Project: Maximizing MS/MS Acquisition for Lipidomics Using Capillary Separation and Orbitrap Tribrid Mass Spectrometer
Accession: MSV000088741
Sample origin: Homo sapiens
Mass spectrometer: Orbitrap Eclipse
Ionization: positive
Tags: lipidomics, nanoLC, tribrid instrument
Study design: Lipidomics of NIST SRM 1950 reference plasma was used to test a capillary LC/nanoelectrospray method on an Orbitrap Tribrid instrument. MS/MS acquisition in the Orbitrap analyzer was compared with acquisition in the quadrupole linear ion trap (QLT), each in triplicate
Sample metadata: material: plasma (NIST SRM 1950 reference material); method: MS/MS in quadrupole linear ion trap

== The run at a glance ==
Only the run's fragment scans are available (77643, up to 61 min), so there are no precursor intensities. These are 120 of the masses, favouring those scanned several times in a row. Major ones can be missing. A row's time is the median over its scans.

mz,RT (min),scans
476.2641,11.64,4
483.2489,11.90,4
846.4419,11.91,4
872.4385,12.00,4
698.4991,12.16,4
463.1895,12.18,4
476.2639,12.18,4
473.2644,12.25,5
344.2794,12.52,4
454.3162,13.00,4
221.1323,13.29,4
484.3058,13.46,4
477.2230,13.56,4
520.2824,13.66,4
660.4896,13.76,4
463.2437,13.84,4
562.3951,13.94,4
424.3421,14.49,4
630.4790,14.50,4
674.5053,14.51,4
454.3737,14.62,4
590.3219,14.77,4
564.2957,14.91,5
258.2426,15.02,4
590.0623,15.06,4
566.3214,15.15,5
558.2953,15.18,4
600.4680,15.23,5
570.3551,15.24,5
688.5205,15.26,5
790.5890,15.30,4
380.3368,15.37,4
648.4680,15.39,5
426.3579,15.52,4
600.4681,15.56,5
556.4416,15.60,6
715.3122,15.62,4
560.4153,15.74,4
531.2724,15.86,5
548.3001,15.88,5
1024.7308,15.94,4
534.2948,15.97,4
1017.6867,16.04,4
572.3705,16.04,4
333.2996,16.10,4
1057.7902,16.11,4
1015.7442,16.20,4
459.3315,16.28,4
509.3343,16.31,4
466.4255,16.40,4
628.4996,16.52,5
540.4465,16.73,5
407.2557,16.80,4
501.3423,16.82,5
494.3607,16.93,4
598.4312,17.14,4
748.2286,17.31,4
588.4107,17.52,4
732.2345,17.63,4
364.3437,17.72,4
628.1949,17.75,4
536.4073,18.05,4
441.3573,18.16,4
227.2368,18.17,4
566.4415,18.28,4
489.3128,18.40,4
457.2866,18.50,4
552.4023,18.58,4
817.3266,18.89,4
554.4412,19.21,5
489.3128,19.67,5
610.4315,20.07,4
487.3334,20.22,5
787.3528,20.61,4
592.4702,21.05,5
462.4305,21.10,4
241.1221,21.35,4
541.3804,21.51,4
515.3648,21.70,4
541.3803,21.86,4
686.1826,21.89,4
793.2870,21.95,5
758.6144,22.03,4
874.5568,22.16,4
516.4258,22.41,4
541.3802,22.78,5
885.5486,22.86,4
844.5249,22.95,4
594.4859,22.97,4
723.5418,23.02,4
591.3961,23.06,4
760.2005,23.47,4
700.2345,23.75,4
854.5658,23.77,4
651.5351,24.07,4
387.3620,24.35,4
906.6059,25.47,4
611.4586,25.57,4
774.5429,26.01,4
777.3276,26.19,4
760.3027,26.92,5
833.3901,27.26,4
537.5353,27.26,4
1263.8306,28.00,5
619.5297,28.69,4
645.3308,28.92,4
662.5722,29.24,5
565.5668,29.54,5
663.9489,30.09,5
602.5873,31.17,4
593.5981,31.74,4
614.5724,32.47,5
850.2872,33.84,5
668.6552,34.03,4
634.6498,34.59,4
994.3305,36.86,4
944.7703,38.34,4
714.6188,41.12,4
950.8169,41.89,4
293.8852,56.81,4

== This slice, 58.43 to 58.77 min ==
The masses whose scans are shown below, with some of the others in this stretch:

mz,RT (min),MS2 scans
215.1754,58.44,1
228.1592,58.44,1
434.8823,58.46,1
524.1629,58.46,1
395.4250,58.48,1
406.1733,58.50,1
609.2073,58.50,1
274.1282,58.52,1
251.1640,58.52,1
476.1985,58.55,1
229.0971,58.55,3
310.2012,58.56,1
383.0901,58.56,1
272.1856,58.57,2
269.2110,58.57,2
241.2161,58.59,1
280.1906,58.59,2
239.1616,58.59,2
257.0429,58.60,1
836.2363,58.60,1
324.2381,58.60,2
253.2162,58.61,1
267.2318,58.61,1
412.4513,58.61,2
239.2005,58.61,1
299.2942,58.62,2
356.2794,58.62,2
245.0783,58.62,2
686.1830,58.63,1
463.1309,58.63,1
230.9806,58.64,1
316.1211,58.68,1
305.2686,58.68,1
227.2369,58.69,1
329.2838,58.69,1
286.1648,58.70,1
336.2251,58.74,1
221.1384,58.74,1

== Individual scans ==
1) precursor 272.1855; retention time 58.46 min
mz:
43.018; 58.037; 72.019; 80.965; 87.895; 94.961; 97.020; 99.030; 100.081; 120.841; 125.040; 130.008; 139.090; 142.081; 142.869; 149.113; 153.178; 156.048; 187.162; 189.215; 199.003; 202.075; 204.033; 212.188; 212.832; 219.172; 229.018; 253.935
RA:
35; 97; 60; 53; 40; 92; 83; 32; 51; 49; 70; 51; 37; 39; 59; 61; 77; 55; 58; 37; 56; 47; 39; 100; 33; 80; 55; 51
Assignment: Best ion formula, uncertain: C14H26NO4+. Some main peaks are unassigned, so the spectrum may be mixed.

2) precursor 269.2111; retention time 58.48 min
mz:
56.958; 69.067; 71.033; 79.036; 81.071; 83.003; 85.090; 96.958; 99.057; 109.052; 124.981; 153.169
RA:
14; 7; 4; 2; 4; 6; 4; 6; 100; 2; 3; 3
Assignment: Best ion formula, uncertain: C16H29O3+. Another ion of the same compound would help confirm this. Some main peaks are unassigned, so the spectrum may be mixed.

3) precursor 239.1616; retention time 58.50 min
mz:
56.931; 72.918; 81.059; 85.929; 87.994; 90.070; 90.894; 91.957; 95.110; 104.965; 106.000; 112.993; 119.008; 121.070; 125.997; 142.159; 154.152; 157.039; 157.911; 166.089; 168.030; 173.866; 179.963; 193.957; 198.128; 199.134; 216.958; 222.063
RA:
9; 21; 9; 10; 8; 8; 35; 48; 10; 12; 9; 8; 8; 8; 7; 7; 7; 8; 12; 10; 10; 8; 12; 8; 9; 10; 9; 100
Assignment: No confident formula. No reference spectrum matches.

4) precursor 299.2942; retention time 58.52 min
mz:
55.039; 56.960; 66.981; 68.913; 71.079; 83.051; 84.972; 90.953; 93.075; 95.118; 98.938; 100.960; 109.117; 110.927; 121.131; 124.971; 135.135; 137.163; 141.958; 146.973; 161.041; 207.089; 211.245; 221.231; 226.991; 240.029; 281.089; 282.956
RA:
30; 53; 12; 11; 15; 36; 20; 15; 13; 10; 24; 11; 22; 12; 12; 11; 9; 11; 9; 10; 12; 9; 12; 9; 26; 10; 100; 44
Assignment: Best ion formula, uncertain: C19H39O2+.

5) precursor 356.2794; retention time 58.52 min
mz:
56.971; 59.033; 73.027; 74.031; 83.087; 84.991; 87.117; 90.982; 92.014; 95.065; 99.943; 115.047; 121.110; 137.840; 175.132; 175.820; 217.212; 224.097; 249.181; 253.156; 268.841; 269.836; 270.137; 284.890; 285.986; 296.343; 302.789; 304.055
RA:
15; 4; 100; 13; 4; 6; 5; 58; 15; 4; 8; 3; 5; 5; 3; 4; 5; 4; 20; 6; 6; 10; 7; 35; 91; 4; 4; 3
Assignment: Best ion formula, uncertain: C20H38NO4+. Some main peaks are unassigned, so the spectrum may be mixed.

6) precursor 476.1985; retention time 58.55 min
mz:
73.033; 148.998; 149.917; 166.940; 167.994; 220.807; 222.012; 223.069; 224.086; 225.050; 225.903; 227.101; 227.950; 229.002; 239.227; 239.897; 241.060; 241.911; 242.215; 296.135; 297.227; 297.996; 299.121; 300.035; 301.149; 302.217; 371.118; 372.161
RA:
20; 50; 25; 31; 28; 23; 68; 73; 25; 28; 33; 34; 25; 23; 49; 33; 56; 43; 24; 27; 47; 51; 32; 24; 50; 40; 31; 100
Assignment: Precursor loses C6H12O6 to 296.135. No confident formula. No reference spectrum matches.

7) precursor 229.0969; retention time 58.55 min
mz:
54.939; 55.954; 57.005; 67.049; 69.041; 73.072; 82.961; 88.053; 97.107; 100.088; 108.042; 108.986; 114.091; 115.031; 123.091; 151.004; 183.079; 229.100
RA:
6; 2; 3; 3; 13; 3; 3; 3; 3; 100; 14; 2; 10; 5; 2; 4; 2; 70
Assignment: Formula candidates: C13H13N2O2+, score 0.26. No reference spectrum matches.

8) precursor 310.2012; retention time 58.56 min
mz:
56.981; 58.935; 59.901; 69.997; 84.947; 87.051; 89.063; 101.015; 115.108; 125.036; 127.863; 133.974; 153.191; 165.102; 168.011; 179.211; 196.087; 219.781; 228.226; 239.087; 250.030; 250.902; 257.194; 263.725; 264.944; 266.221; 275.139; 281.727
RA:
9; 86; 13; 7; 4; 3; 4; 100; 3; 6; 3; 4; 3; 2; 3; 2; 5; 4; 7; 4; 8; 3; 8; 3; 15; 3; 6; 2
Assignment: Best ion formula, uncertain: C17H28NO4+. This scan alone may not settle the call. Some main peaks are unassigned, so the spectrum may be mixed.

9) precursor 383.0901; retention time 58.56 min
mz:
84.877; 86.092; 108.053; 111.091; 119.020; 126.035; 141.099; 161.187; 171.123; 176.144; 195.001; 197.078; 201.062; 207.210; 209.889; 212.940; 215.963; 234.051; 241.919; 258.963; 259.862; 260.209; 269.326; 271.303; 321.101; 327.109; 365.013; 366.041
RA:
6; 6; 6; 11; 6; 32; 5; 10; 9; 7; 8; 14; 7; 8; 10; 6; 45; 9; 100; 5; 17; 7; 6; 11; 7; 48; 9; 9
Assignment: No confident formula. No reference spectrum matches.

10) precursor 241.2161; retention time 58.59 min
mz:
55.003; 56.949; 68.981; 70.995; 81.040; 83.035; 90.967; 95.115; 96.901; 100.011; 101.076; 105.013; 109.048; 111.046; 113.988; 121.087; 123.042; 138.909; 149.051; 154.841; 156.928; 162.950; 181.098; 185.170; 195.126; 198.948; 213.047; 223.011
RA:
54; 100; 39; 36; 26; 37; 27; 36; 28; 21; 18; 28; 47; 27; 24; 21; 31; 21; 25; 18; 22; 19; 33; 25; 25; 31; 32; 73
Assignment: Best ion formula, uncertain: C15H29O2+. Some main peaks are unassigned, so the spectrum may be mixed.

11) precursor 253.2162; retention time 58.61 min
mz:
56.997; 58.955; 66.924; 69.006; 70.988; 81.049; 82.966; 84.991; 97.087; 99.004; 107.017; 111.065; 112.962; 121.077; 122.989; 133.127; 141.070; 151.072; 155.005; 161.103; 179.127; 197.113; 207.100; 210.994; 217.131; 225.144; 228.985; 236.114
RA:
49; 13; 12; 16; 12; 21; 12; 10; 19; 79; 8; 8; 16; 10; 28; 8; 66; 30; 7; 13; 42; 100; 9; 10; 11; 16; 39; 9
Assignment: Best ion formula, uncertain: C16H29O2+. Some main peaks are unassigned, so the spectrum may be mixed.

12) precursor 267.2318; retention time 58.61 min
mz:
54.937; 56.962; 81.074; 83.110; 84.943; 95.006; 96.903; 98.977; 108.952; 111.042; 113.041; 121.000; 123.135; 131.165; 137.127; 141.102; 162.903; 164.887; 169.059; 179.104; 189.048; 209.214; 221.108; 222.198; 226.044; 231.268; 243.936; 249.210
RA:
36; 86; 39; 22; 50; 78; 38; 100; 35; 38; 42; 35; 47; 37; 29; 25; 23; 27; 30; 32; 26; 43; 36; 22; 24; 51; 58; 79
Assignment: No confident formula. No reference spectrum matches.

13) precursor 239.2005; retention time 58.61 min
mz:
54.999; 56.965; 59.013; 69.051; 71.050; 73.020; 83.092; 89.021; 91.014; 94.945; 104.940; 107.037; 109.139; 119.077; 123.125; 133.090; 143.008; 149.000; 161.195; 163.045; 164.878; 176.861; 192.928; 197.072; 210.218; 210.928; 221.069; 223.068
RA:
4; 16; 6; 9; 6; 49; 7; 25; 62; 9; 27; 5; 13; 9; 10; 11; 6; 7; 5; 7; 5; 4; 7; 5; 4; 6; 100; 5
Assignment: Best ion formula, uncertain: C15H27O2+. Some main peaks are unassigned, so the spectrum may be mixed.

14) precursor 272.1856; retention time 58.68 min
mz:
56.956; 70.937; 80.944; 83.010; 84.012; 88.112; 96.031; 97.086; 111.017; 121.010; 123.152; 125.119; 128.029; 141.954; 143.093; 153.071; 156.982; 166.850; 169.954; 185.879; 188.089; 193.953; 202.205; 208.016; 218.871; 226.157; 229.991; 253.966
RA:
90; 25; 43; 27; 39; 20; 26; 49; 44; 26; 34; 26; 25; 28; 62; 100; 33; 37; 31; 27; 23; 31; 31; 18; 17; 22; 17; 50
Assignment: Best ion formula, uncertain: C14H26NO4+. Some main peaks are unassigned, so the spectrum may be mixed.

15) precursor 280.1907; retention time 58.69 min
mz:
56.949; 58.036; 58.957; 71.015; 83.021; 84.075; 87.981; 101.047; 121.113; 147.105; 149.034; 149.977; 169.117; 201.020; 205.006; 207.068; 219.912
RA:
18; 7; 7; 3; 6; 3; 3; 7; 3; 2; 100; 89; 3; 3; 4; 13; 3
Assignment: Best ion formula, uncertain: C16H26NO3+. Some main peaks are unassigned, so the spectrum may be mixed.

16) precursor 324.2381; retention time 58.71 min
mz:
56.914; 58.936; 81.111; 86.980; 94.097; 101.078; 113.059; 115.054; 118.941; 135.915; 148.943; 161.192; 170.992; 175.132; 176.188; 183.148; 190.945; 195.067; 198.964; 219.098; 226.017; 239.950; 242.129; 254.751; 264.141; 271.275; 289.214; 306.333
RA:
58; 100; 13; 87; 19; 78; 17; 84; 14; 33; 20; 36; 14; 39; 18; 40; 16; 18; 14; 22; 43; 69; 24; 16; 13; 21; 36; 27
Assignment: No confident formula. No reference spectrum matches.

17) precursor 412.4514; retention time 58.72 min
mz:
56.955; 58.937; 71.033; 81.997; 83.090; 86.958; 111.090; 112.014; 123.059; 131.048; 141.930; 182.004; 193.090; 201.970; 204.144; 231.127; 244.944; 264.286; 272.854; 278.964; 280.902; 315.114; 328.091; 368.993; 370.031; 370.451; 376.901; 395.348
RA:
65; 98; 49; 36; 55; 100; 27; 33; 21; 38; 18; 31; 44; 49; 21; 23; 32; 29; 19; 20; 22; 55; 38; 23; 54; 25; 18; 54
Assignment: No confident formula. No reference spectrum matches.

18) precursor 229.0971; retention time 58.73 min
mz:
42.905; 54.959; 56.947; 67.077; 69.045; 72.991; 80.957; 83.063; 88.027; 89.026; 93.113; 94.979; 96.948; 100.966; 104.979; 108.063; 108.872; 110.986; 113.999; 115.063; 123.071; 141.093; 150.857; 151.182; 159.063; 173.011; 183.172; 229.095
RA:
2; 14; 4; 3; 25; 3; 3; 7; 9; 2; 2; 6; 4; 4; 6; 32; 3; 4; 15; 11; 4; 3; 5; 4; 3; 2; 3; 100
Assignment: Best ion formula, uncertain: C13H13N2O2+.

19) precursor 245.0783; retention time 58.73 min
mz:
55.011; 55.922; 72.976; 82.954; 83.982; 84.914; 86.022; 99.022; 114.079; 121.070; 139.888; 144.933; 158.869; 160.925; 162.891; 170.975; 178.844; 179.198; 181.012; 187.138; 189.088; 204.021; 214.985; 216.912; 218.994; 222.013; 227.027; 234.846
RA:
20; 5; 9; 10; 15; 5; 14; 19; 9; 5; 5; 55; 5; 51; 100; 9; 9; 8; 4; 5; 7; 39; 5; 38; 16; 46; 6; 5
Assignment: Best ion formula, uncertain: C12H14NaO4+. Some main peaks are unassigned, so the spectrum may be mixed.

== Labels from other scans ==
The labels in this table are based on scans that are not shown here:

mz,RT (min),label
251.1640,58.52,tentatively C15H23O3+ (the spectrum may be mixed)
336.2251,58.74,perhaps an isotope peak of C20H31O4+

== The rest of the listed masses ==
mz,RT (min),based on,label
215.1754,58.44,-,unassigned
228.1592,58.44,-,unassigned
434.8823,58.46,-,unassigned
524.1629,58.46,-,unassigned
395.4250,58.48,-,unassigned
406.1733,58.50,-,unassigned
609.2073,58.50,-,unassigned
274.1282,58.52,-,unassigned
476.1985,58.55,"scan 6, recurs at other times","unassigned (perhaps background, or a peak's tail)"
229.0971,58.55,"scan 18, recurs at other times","tentatively C13H13N2O2+ (perhaps background, or a peak's tail)"
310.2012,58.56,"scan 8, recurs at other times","tentatively C17H28NO4+ (the spectrum may be mixed) (perhaps background, or a peak's tail)"
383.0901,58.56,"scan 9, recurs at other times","unassigned (perhaps background, or a peak's tail)"
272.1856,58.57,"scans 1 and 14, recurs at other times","tentatively C14H26NO4+ (the spectrum may be mixed) (perhaps background, or a peak's tail)"
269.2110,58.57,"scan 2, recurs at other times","tentatively C16H29O3+ (the spectrum may be mixed) (perhaps background, or a peak's tail)"
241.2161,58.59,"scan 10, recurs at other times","tentatively C15H29O2+ (the spectrum may be mixed) (perhaps background, or a peak's tail)"
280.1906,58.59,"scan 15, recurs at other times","tentatively C16H26NO3+ (the spectrum may be mixed) (perhaps background, or a peak's tail)"
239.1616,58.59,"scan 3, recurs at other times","unassigned (perhaps background, or a peak's tail)"
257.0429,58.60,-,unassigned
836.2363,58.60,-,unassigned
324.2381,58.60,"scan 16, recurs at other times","unassigned (perhaps background, or a peak's tail)"
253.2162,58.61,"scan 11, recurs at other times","tentatively C16H29O2+ (the spectrum may be mixed) (perhaps background, or a peak's tail)"
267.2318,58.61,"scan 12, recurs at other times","unassigned (perhaps background, or a peak's tail)"
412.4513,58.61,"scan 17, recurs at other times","unassigned (perhaps background, or a peak's tail)"
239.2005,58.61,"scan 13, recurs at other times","tentatively C15H27O2+ (the spectrum may be mixed) (perhaps background, or a peak's tail)"
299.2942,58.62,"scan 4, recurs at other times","tentatively C19H39O2+ (perhaps background, or a peak's tail)"
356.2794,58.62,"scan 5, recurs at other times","tentatively C20H38NO4+ (the spectrum may be mixed) (perhaps background, or a peak's tail)"
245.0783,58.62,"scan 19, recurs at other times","tentatively C12H14NaO4+ (the spectrum may be mixed) (perhaps background, or a peak's tail)"
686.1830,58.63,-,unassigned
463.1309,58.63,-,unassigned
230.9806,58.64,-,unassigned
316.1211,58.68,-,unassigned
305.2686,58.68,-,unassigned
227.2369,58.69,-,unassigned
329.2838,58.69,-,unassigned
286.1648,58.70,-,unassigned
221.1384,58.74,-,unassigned